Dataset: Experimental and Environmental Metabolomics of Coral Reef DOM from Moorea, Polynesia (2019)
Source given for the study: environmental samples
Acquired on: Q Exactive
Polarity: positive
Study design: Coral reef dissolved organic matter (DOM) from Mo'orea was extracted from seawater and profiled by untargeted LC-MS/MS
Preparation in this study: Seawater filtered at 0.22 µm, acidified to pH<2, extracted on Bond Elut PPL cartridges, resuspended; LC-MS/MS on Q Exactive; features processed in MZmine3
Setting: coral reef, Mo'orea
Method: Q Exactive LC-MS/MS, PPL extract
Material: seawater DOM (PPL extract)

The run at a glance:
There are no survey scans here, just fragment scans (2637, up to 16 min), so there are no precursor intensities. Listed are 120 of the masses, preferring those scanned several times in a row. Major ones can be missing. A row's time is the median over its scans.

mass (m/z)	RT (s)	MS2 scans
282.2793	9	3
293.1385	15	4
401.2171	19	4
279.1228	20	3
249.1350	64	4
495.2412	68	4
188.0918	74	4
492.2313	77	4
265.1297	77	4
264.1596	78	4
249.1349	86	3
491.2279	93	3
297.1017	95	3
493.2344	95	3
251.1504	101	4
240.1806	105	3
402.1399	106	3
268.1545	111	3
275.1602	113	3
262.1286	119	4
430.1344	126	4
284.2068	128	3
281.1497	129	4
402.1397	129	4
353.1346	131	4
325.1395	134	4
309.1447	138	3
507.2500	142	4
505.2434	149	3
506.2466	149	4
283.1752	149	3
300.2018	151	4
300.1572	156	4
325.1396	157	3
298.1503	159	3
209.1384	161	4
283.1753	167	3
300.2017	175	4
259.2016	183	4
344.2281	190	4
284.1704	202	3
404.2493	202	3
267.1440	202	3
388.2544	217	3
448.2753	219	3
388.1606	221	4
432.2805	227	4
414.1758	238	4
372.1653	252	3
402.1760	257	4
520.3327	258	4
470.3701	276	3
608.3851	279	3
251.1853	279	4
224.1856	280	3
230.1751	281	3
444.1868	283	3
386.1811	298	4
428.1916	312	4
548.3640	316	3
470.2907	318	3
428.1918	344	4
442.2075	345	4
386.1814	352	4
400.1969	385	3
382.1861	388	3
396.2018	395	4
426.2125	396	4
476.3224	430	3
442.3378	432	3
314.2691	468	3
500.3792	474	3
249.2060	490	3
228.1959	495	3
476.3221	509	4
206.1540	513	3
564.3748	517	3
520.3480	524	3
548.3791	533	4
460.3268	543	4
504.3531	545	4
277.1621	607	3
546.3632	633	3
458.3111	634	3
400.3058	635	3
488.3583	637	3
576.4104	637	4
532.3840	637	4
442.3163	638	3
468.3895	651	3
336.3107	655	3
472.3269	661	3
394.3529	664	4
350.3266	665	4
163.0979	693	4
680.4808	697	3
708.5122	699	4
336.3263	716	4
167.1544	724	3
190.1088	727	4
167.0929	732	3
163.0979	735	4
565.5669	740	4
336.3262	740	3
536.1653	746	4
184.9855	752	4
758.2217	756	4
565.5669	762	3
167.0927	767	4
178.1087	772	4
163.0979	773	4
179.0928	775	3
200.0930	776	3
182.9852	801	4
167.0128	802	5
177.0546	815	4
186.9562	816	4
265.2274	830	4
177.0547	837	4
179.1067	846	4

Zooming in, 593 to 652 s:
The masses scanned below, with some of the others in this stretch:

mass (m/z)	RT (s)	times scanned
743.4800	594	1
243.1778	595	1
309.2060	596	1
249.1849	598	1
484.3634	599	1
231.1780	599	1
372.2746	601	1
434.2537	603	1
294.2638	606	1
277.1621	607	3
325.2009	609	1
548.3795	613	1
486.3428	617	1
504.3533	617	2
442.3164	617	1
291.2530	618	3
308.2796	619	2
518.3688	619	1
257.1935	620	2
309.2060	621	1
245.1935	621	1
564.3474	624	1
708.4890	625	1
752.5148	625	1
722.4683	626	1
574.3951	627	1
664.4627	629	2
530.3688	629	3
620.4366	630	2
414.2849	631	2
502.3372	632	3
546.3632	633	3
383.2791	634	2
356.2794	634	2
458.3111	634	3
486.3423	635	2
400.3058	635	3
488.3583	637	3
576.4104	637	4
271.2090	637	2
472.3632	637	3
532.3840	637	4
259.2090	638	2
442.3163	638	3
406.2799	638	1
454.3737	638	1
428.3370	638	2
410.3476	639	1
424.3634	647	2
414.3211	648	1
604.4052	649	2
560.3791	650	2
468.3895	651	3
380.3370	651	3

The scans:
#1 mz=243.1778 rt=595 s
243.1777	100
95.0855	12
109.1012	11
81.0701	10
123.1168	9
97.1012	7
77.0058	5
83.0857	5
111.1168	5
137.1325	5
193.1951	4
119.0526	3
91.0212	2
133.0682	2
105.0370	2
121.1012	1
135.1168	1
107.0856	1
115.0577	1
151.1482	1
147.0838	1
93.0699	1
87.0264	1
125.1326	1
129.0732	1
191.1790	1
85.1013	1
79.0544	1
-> The ion is C14H27OS+.
Annotated peaks:
- m/z 77.0058 C2H5OS+
- m/z 79.0544 C6H7+
- m/z 81.0701 C6H9+
- m/z 83.0857 C6H11+
- m/z 85.1013 C6H13+
- m/z 87.0264 C4H7S+
- m/z 91.0212 C3H7OS+
- m/z 93.0699 C7H9+
- m/z 95.0855 C7H11+
- m/z 97.1012 C7H13+
- m/z 105.0370 C4H9OS+
- m/z 107.0856 C8H11+
- m/z 109.1012 C8H13+
- m/z 111.1168 C8H15+
- m/z 115.0577 C6H11S+
- m/z 119.0526 C5H11OS+
- m/z 121.1012 C9H13+
- m/z 123.1168 C9H15+
- m/z 125.1326 C9H17+
- m/z 129.0732 C7H13S+
- m/z 133.0682 C6H13OS+
- m/z 135.1168 C10H15+
- m/z 137.1325 C10H17+
- m/z 147.0838 C7H15OS+ (loss of C7H12)
- m/z 151.1482 C11H19+ (loss of C3H8OS)
- m/z 191.1790 C14H23+
- m/z 193.1951 C14H25+ (loss of H2OS)
- m/z 243.1777 C14H27OS+ (precursor)

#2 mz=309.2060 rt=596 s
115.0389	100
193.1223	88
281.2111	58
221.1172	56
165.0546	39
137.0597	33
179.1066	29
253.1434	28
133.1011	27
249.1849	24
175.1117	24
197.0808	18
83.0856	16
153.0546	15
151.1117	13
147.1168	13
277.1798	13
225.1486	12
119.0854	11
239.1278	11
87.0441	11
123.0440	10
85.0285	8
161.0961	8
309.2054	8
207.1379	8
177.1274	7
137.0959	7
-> The ion is C18H29O4+.
Annotated peaks:
- m/z 83.0856 C6H11+
- m/z 85.0285 C4H5O2+
- m/z 87.0441 C4H7O2+
- m/z 115.0389 C5H7O3+
- m/z 119.0854 C9H11+
- m/z 123.0440 C7H7O2+
- m/z 133.1011 C10H13+
- m/z 137.0597 C8H9O2+
- m/z 137.0959 C9H13O+
- m/z 147.1168 C11H15+
- m/z 151.1117 C10H15O+
- m/z 153.0546 C8H9O3+
- m/z 161.0961 C11H13O+
- m/z 165.0546 C9H9O3+
- m/z 175.1117 C12H15O+
- m/z 177.1274 C12H17O+
- m/z 179.1066 C11H15O2+
- m/z 193.1223 C12H17O2+
- m/z 197.0808 C10H13O4+
- m/z 207.1379 C13H19O2+
- m/z 221.1172 C13H17O3+ (loss of C5H12O)
- m/z 225.1486 C13H21O3+ (loss of C5H8O)
- m/z 239.1278 C13H19O4+ (loss of C5H10)
- m/z 249.1849 C16H25O2+ (loss of C2H4O2)
- m/z 253.1434 C14H21O4+ (loss of C4H8)
- m/z 277.1798 C17H25O3+ (loss of CH4O)
- m/z 281.2111 C17H29O3+ (loss of CO)
- m/z 309.2054 C18H29O4+ (precursor)

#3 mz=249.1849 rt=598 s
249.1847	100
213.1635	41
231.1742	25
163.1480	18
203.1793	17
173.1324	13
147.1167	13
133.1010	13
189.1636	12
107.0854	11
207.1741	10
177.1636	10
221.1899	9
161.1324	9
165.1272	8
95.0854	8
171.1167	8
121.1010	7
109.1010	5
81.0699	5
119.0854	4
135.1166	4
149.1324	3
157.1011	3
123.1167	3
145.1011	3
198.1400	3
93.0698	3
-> The ion is C16H25O2+.
Annotated peaks:
- m/z 81.0699 C6H9+
- m/z 93.0698 C7H9+
- m/z 95.0854 C7H11+
- m/z 107.0854 C8H11+
- m/z 109.1010 C8H13+
- m/z 119.0854 C9H11+
- m/z 121.1010 C9H13+
- m/z 123.1167 C9H15+
- m/z 133.1010 C10H13+
- m/z 135.1166 C10H15+
- m/z 145.1011 C11H13+
- m/z 147.1167 C11H15+
- m/z 149.1324 C11H17+
- m/z 161.1324 C12H17+ (loss of C4H8O2)
- m/z 163.1480 C12H19+ (loss of C4H6O2)
- m/z 165.1272 C11H17O+ (loss of C5H8O)
- m/z 171.1167 C13H15+
- m/z 173.1324 C13H17+ (loss of C3H8O2)
- m/z 177.1636 C13H21+ (loss of C3H4O2)
- m/z 189.1636 C14H21+ (loss of C2H4O2)
- m/z 203.1793 C15H23+ (loss of CH2O2)
- m/z 207.1741 C14H23O+ (loss of C2H2O)
- m/z 213.1635 C16H21+ (loss of 2 H2O)
- m/z 221.1899 C15H25O+ (loss of CO)
- m/z 231.1742 C16H23O+ (loss of H2O)
- m/z 249.1847 C16H25O2+ (precursor)

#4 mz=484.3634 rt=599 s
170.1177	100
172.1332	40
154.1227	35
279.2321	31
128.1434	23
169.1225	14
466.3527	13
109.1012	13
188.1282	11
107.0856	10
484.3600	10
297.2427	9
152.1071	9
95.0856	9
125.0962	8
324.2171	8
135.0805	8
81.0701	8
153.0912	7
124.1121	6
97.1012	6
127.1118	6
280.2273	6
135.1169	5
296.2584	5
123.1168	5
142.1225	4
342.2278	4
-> C27H50NO6+; most likely C27H49NO6 as [M+H]+. No structure assigned.
Annotated peaks:
- m/z 81.0701 C6H9+
- m/z 95.0856 C7H11+
- m/z 97.1012 C7H13+
- m/z 107.0856 C8H11+
- m/z 109.1012 C8H13+
- m/z 123.1168 C9H15+
- m/z 124.1121 C8H14N+
- m/z 125.0962 C8H13O+
- m/z 127.1118 C8H15O+
- m/z 128.1434 C8H18N+
- m/z 135.0805 C9H11O+
- m/z 135.1169 C10H15+
- m/z 142.1225 C8H16NO+
- m/z 152.1071 C9H14NO+
- m/z 153.0912 C9H13O2+
- m/z 154.1227 C9H16NO+
- m/z 169.1225 C10H17O2+
- m/z 170.1177 C9H16NO2+
- m/z 172.1332 C9H18NO2+
- m/z 188.1282 C9H18NO3+
- m/z 279.2321 C18H31O2+
- m/z 280.2273 C17H30NO2+
- m/z 296.2584 C18H34NO2+
- m/z 297.2427 C18H33O3+
- m/z 324.2171 C18H30NO4+
- m/z 342.2278 C18H32NO5+
- m/z 466.3527 C27H48NO5+ (loss of H2O)
- m/z 484.3600 C27H50NO6+ (precursor)

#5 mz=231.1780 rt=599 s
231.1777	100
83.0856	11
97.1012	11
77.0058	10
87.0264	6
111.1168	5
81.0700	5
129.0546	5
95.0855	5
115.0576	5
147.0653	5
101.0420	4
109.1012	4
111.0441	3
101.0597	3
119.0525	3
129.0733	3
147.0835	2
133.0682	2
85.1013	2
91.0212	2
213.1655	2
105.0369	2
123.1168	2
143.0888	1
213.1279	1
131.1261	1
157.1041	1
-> C13H27OS+; most likely C13H26OS as [M+H]+. No structure assigned.
Annotated peaks:
- m/z 77.0058 C2H5OS+
- m/z 81.0700 C6H9+
- m/z 83.0856 C6H11+
- m/z 85.1013 C6H13+
- m/z 87.0264 C4H7S+
- m/z 91.0212 C3H7OS+
- m/z 95.0855 C7H11+
- m/z 97.1012 C7H13+
- m/z 101.0420 C5H9S+
- m/z 105.0369 C4H9OS+
- m/z 109.1012 C8H13+
- m/z 111.1168 C8H15+
- m/z 115.0576 C6H11S+
- m/z 119.0525 C5H11OS+
- m/z 123.1168 C9H15+
- m/z 129.0733 C7H13S+
- m/z 133.0682 C6H13OS+ (loss of C7H14)
- m/z 143.0888 C8H15S+ (loss of C5H12O)
- m/z 147.0835 C7H15OS+ (loss of C6H12)
- m/z 157.1041 C9H17S+ (loss of C4H10O)
- m/z 231.1777 C13H27OS+ (precursor)

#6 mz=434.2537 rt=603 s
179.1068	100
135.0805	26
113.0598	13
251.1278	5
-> C24H36NO6+; most likely C24H32O6 as [M+NH4]+. No structure assigned. Likely class: Benzene and substituted derivatives.
Annotated peaks:
- m/z 113.0598 C6H9O2+
- m/z 135.0805 C9H11O+
- m/z 179.1068 C11H15O2+
- m/z 251.1278 C14H19O4+

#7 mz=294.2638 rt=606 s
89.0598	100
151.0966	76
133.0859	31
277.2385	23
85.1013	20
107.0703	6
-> C15H36NO4+; most likely C15H32O4 as [M+NH4]+. No structure assigned. Likely class: Organooxygen compounds.
Ranked candidates for C15H32O4 [M+NH4]+:
- 2-[2-(2-nonoxyethoxy)ethoxy]ethanol, CCCCCCCCCOCCOCCOCCO: 0.45
- 2-[2-[2-(7-methyloctoxy)ethoxy]ethoxy]ethanol, CC(C)CCCCCCOCCOCCOCCO: 0.04
- something else: 0.51
Annotated peaks:
- m/z 85.1013 C6H13+
- m/z 107.0703 C4H11O3+
- m/z 151.0966 C6H15O4+
- m/z 277.2385 C15H33O4+ (loss of NH3)

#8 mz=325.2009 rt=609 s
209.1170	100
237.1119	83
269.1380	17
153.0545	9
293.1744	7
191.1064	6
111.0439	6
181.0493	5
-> Tentative composition C18H29O5+.
Annotated peaks:
- m/z 111.0439 C6H7O2+
- m/z 153.0545 C8H9O3+
- m/z 181.0493 C9H9O4+
- m/z 191.1064 C12H15O2+
- m/z 209.1170 C12H17O3+
- m/z 237.1119 C13H17O4+ (loss of C5H12O)
- m/z 269.1380 C14H21O5+ (loss of C4H8)
- m/z 293.1744 C17H25O4+ (loss of CH4O)

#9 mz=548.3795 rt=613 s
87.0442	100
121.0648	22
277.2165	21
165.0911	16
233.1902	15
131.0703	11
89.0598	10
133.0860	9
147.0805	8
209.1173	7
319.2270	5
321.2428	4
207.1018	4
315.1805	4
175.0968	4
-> C28H54NO9+; most likely C28H50O9 as [M+NH4]+. No structure assigned.
Annotated peaks:
- m/z 87.0442 C4H7O2+
- m/z 89.0598 C4H9O2+
- m/z 121.0648 C8H9O+
- m/z 131.0703 C6H11O3+
- m/z 133.0860 C6H13O3+
- m/z 147.0805 C10H11O+
- m/z 165.0911 C10H13O2+
- m/z 175.0968 C8H15O4+
- m/z 207.1018 C12H15O3+
- m/z 209.1173 C12H17O3+
- m/z 233.1902 C16H25O+
- m/z 277.2165 C18H29O2+
- m/z 315.1805 C16H27O6+

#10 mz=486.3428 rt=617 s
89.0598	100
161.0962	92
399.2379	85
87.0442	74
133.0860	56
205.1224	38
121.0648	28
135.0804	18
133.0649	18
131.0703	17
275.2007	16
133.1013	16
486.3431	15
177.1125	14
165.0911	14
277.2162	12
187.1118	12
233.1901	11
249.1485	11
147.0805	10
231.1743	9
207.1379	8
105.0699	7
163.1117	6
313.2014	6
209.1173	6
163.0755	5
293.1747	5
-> C26H48NO7+; most likely C26H44O7 as [M+NH4]+. No structure assigned.
Annotated peaks:
- m/z 87.0442 C4H7O2+
- m/z 105.0699 C8H9+
- m/z 121.0648 C8H9O+
- m/z 131.0703 C6H11O3+
- m/z 133.0649 C9H9O+
- m/z 133.1013 C10H13+
- m/z 135.0804 C9H11O+
- m/z 147.0805 C10H11O+
- m/z 161.0962 C11H13O+
- m/z 163.0755 C10H11O2+
- m/z 163.1117 C11H15O+
- m/z 165.0911 C10H13O2+
- m/z 187.1118 C13H15O+
- m/z 205.1224 C13H17O2+
- m/z 207.1379 C13H19O2+
- m/z 209.1173 C12H17O3+
- m/z 231.1743 C16H23O+
- m/z 233.1901 C16H25O+
- m/z 249.1485 C15H21O3+
- m/z 277.2162 C18H29O2+
- m/z 313.2014 C17H29O5+
- m/z 399.2379 C21H35O7+ (loss of C5H13N)
- m/z 486.3431 C26H48NO7+ (precursor)

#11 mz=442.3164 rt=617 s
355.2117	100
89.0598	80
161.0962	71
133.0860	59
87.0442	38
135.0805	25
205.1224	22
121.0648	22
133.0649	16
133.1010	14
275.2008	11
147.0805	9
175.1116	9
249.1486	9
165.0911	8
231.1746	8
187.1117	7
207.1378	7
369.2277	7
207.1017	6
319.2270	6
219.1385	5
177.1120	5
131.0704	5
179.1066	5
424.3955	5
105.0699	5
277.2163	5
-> C24H44NO6+; most likely C24H40O6 as [M+NH4]+. No structure assigned.
Annotated peaks:
- m/z 87.0442 C4H7O2+
- m/z 105.0699 C8H9+
- m/z 121.0648 C8H9O+
- m/z 131.0704 C6H11O3+
- m/z 133.0649 C9H9O+
- m/z 133.1010 C10H13+
- m/z 135.0805 C9H11O+
- m/z 147.0805 C10H11O+
- m/z 161.0962 C11H13O+
- m/z 165.0911 C10H13O2+
- m/z 175.1116 C12H15O+
- m/z 179.1066 C11H15O2+
- m/z 187.1117 C13H15O+
- m/z 205.1224 C13H17O2+
- m/z 207.1017 C12H15O3+
- m/z 207.1378 C13H19O2+
- m/z 219.1385 C14H19O2+
- m/z 231.1746 C16H23O+
- m/z 277.2163 C18H29O2+
- m/z 355.2117 C19H31O6+ (loss of C5H13N)
- m/z 369.2277 C20H33O6+ (loss of C4H11N)

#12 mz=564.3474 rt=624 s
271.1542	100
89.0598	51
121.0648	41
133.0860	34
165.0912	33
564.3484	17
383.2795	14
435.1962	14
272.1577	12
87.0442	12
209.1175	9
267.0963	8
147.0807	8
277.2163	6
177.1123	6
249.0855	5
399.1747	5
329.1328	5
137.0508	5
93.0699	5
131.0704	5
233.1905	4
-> Low-mass fragments fit 133.0860 C6H13O3+, 121.0648 C8H9O+, 89.0598 C4H9O2+, 87.0442 C4H7O2+. No formula scored well. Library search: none.

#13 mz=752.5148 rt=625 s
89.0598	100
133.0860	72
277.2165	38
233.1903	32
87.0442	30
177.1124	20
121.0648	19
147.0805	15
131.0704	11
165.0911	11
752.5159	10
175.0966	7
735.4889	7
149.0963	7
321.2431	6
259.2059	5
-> C38H74NO13+; most likely C38H70O13 as [M+NH4]+. No structure assigned.
Ranked candidates for C38H70O13 [M+NH4]+:
- CC(C)(C)CC(C)(C)c1ccc(OCCOCCOCCOCCOCCOCCOCCOCCOCCOCCOCCOCCO)cc1: 0.48
- CCCCCCCCc1ccc(OCCOCCOCCOCCOCCOCCOCCOCCOCCOCCOCCOCCO)cc1: 0.12
- something else: 0.40
Annotated peaks:
- m/z 87.0442 C4H7O2+
- m/z 89.0598 C4H9O2+
- m/z 121.0648 C8H9O+
- m/z 131.0704 C6H11O3+
- m/z 133.0860 C6H13O3+
- m/z 147.0805 C10H11O+
- m/z 149.0963 C10H13O+
- m/z 165.0911 C10H13O2+
- m/z 175.0966 C8H15O4+
- m/z 177.1124 C8H17O4+
- m/z 233.1903 C16H25O+
- m/z 259.2059 C18H27O+
- m/z 277.2165 C18H29O2+
- m/z 321.2431 C20H33O3+
- m/z 735.4889 C38H71O13+ (loss of NH3)
- m/z 752.5159 C38H74NO13+ (precursor)

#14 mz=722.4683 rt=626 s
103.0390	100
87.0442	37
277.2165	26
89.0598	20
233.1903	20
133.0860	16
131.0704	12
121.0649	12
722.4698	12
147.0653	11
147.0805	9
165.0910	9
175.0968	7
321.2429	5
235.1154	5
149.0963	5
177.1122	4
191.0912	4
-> C36H68NO13+; most likely C36H64O13 as [M+NH4]+. No structure assigned.
Ranked candidates for C36H64O13 [M+NH4]+:
- CC(C)(C)CC(C)(C)c1ccc(OCCOCCOCCOCCOCCOCCOCCOCCOCCOCCOCC(=O)O)cc1: 0.49
- CCCCCCCCc1ccc(OCCOCCOCCOCCOCCOCCOCCOCCOCCOCCOCC(=O)O)cc1: 0.27
- something else: 0.24
Annotated peaks:
- m/z 87.0442 C4H7O2+
- m/z 89.0598 C4H9O2+
- m/z 103.0390 C4H7O3+
- m/z 121.0649 C8H9O+
- m/z 131.0704 C6H11O3+
- m/z 133.0860 C6H13O3+
- m/z 147.0653 C6H11O4+
- m/z 147.0805 C10H11O+
- m/z 149.0963 C10H13O+
- m/z 165.0910 C10H13O2+
- m/z 175.0968 C8H15O4+
- m/z 177.1122 C8H17O4+
- m/z 191.0912 C8H15O5+
- m/z 233.1903 C16H25O+
- m/z 277.2165 C18H29O2+
- m/z 321.2429 C20H33O3+
- m/z 722.4698 C36H68NO13+ (precursor)

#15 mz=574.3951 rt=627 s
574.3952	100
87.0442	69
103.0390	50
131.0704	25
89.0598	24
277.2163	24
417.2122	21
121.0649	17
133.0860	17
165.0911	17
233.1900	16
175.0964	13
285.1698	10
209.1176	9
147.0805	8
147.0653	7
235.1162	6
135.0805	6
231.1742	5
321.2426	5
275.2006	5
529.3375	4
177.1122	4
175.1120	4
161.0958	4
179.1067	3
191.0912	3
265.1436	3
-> C30H56NO9+; most likely C30H52O9 as [M+NH4]+. No structure assigned.
Annotated peaks:
- m/z 87.0442 C4H7O2+
- m/z 89.0598 C4H9O2+
- m/z 103.0390 C4H7O3+
- m/z 121.0649 C8H9O+
- m/z 131.0704 C6H11O3+
- m/z 133.0860 C6H13O3+
- m/z 135.0805 C9H11O+
- m/z 147.0653 C6H11O4+
- m/z 147.0805 C10H11O+
- m/z 161.0958 C11H13O+
- m/z 165.0911 C10H13O2+
- m/z 175.0964 C8H15O4+
- m/z 175.1120 C12H15O+
- m/z 177.1122 C8H17O4+
- m/z 179.1067 C11H15O2+
- m/z 191.0912 C8H15O5+
- m/z 209.1176 C12H17O3+
- m/z 231.1742 C16H23O+
- m/z 233.1900 C16H25O+
- m/z 265.1436 C15H21O4+
- m/z 275.2006 C18H27O2+
- m/z 277.2163 C18H29O2+
- m/z 285.1698 C15H25O5+
- m/z 321.2426 C20H33O3+
- m/z 417.2122 C20H33O9+
- m/z 529.3375 C28H49O9+ (loss of C2H7N)
- m/z 574.3952 C30H56NO9+ (precursor)

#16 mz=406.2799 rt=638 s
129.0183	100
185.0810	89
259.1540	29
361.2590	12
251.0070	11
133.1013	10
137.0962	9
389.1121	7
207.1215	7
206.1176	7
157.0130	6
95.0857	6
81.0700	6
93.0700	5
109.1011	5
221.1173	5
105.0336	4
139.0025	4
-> [M+NH4]+ of C20H36O7; a weak lead is CCCCCCOC(=O)C(O)(CC(=O)OCCCC)CC(=O)OCCCC or something close to it. Likely class: Carboxylic acids and derivatives.
Ranked candidates for C20H36O7 [M+NH4]+:
- CCCCCCOC(=O)C(O)(CC(=O)OCCCC)CC(=O)OCCCC: 0.25
- CCCCCCOC(=O)CC(O)(CC(=O)OCCCC)C(=O)OCCCC (in silico): 0.10
- something else: 0.65
Annotated peaks:
- m/z 81.0700 C6H9+
- m/z 93.0700 C7H9+
- m/z 95.0857 C7H11+
- m/z 105.0336 C7H5O+
- m/z 109.1011 C8H13+
- m/z 129.0183 C5H5O4+
- m/z 133.1013 C10H13+
- m/z 137.0962 C9H13O+
- m/z 157.0130 C6H5O5+
- m/z 185.0810 C9H13O4+
- m/z 206.1176 C12H16NO2+
- m/z 221.1173 C13H17O3+
- m/z 259.1540 C13H23O5+
- m/z 361.2590 C19H37O6+ (loss of CH3NO)

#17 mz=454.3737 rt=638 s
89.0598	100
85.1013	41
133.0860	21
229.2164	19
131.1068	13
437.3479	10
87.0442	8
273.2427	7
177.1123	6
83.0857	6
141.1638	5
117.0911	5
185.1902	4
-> [M+NH4]+ of C23H48O7; a weak lead is CCCCCCCCCCCOCCOCCOCCOCCOCCOCCO or something close to it. Likely class: Organooxygen compounds.
Annotated peaks:
- m/z 83.0857 C6H11+
- m/z 85.1013 C6H13+
- m/z 87.0442 C4H7O2+
- m/z 89.0598 C4H9O2+
- m/z 117.0911 C6H13O2+
- m/z 131.1068 C7H15O2+
- m/z 133.0860 C6H13O3+
- m/z 141.1638 C10H21+
- m/z 177.1123 C8H17O4+
- m/z 185.1902 C12H25O+
- m/z 229.2164 C14H29O2+
- m/z 437.3479 C23H49O7+ (loss of NH3)

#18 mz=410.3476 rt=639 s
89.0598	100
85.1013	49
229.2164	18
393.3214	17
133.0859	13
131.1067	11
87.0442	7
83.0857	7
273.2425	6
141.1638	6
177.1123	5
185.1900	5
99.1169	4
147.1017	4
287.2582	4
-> [M+NH4]+ of C21H44O6; a weak lead is 2-[2-[2-[2-(2-undecoxyethoxy)ethoxy]ethoxy]ethoxy]ethanol, CCCCCCCCCCCOCCOCCOCCOCCOCCO or something close to it. Likely class: Organooxygen compounds.
Annotated peaks:
- m/z 83.0857 C6H11+
- m/z 85.1013 C6H13+
- m/z 87.0442 C4H7O2+
- m/z 99.1169 C7H15+
- m/z 131.1067 C7H15O2+
- m/z 141.1638 C10H21+
- m/z 147.1017 C7H15O3+
- m/z 185.1900 C12H25O+
- m/z 393.3214 C21H45O6+ (loss of NH3)

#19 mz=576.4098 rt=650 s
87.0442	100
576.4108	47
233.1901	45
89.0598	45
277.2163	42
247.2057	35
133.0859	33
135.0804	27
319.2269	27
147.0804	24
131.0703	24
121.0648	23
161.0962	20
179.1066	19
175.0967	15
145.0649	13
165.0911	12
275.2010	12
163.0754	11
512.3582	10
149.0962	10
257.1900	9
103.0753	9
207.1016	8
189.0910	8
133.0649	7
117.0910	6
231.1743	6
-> [M+NH4]+ of C30H54O9; a weak lead is CCCCCCCCc1ccc(OCCOCCOCCOCCOCCOCCOCCOCCO)cc1 or something close to it. Likely class: Phenol ethers.
Ranked candidates for C30H54O9 [M+NH4]+:
- CCCCCCCCc1ccc(OCCOCCOCCOCCOCCOCCOCCOCCO)cc1: 0.27
- CCCCCCCCc1ccccc1OCCOCCOCCOCCOCCOCCOCCOCCO: 0.05
- Anapoe-X-114, CC(C)(C)CC(C)(C)c1ccc(OCCOCCOCCOCCOCCOCCOCCOCCO)cc1: 0.03
- something else: 0.65
Annotated peaks:
- m/z 87.0442 C4H7O2+
- m/z 89.0598 C4H9O2+
- m/z 103.0753 C5H11O2+
- m/z 117.0910 C6H13O2+
- m/z 121.0648 C8H9O+
- m/z 131.0703 C6H11O3+
- m/z 133.0649 C9H9O+
- m/z 133.0859 C6H13O3+
- m/z 135.0804 C9H11O+
- m/z 145.0649 C10H9O+
- m/z 147.0804 C10H11O+
- m/z 149.0962 C10H13O+
- m/z 161.0962 C11H13O+
- m/z 163.0754 C10H11O2+
- m/z 165.0911 C10H13O2+
- m/z 175.0967 C8H15O4+
- m/z 179.1066 C11H15O2+
- m/z 189.0910 C12H13O2+
- m/z 207.1016 C12H15O3+
- m/z 231.1743 C16H23O+
- m/z 233.1901 C16H25O+
- m/z 247.2057 C17H27O+
- m/z 257.1900 C18H25O+
- m/z 275.2010 C18H27O2+
- m/z 277.2163 C18H29O2+
- m/z 512.3582 C28H50NO7+
- m/z 576.4108 C30H58NO9+ (precursor)

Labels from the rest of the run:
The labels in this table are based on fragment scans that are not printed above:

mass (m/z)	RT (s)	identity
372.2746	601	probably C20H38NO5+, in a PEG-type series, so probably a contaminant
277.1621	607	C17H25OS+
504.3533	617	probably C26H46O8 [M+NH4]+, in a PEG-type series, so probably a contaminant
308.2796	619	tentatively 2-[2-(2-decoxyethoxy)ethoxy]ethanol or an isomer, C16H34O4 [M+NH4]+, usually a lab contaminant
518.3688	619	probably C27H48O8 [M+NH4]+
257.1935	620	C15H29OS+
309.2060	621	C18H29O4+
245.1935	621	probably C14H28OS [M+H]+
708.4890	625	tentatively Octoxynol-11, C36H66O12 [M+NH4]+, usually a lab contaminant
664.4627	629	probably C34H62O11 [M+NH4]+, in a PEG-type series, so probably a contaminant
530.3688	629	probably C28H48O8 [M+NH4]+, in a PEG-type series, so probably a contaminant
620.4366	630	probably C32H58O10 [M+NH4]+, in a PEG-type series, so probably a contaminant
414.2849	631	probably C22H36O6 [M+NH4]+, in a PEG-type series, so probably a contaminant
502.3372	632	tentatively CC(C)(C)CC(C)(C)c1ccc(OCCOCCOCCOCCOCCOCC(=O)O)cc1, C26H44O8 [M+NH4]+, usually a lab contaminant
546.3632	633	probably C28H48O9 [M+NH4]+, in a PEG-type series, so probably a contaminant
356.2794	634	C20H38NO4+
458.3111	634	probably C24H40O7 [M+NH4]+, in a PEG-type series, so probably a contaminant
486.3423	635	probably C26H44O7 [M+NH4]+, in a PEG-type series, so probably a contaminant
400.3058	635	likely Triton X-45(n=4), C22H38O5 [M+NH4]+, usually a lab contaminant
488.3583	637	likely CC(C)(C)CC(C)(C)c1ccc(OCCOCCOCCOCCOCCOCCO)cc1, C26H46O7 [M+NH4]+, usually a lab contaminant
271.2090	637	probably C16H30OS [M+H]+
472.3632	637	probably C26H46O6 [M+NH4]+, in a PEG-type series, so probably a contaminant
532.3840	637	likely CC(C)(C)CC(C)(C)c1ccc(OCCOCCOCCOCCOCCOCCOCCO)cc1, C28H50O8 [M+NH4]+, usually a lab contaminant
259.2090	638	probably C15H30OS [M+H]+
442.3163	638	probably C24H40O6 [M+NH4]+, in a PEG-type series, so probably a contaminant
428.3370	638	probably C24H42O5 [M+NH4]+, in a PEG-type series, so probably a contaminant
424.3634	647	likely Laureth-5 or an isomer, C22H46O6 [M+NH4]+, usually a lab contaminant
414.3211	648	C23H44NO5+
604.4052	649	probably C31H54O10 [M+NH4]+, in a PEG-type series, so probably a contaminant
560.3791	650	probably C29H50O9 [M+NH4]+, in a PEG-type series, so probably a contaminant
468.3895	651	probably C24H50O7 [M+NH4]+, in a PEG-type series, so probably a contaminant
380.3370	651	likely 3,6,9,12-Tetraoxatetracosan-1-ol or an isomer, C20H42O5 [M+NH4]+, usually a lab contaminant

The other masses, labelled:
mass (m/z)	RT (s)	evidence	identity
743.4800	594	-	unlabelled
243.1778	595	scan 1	C14H27OS+
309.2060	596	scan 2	C18H29O4+
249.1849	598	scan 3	C16H25O2+
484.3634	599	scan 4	probably C27H49NO6 [M+H]+
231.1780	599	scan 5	probably C13H26OS [M+H]+
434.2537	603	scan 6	probably C24H32O6 [M+NH4]+
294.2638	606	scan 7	probably C15H32O4 [M+NH4]+
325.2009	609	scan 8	tentatively C18H29O5+
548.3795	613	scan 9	probably C28H50O9 [M+NH4]+, in a PEG-type series, so probably a contaminant
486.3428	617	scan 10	probably C26H44O7 [M+NH4]+, in a PEG-type series, so probably a contaminant
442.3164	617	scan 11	probably C24H40O6 [M+NH4]+, in a PEG-type series, so probably a contaminant
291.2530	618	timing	probably [M+H]+ of the molecule that gives 308.2796 (tentatively 2-[2-(2-decoxyethoxy)ethoxy]ethanol or an isomer), usually a lab contaminant
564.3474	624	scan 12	unlabelled
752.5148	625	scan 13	probably C38H70O13 [M+NH4]+, in a PEG-type series, so probably a contaminant
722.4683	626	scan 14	probably C36H64O13 [M+NH4]+, in a PEG-type series, so probably a contaminant
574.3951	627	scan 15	probably C30H52O9 [M+NH4]+, in a PEG-type series, so probably a contaminant
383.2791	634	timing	probably [M+H]+ of the molecule that gives 400.3058 (likely Triton X-45(n=4)), usually a lab contaminant
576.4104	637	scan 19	tentatively CCCCCCCCc1ccc(OCCOCCOCCOCCOCCOCCOCCOCCO)cc1 or an isomer, C30H54O9 [M+NH4]+, usually a lab contaminant
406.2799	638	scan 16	tentatively CCCCCCOC(=O)C(O)(CC(=O)OCCCC)CC(=O)OCCCC or an isomer, C20H36O7 [M+NH4]+, usually a lab contaminant
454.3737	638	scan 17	tentatively CCCCCCCCCCCOCCOCCOCCOCCOCCOCCO or an isomer, C23H48O7 [M+NH4]+, usually a lab contaminant
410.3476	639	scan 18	tentatively 2-[2-[2-[2-(2-undecoxyethoxy)ethoxy]ethoxy]ethoxy]ethanol or an isomer, C21H44O6 [M+NH4]+, usually a lab contaminant

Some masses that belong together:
- At 619 s, 2 masses probably come from one molecule, tentatively 2-[2-(2-decoxyethoxy)ethoxy]ethanol or an isomer (C16H34O4), usually a lab contaminant: 308.2796 [M+NH4]+ and 291.2530 [M+H]+.
- At 635 s, 2 masses probably come from one molecule, likely Triton X-45(n=4) (C22H38O5), usually a lab contaminant: 400.3058 [M+NH4]+ and 383.2791 [M+H]+.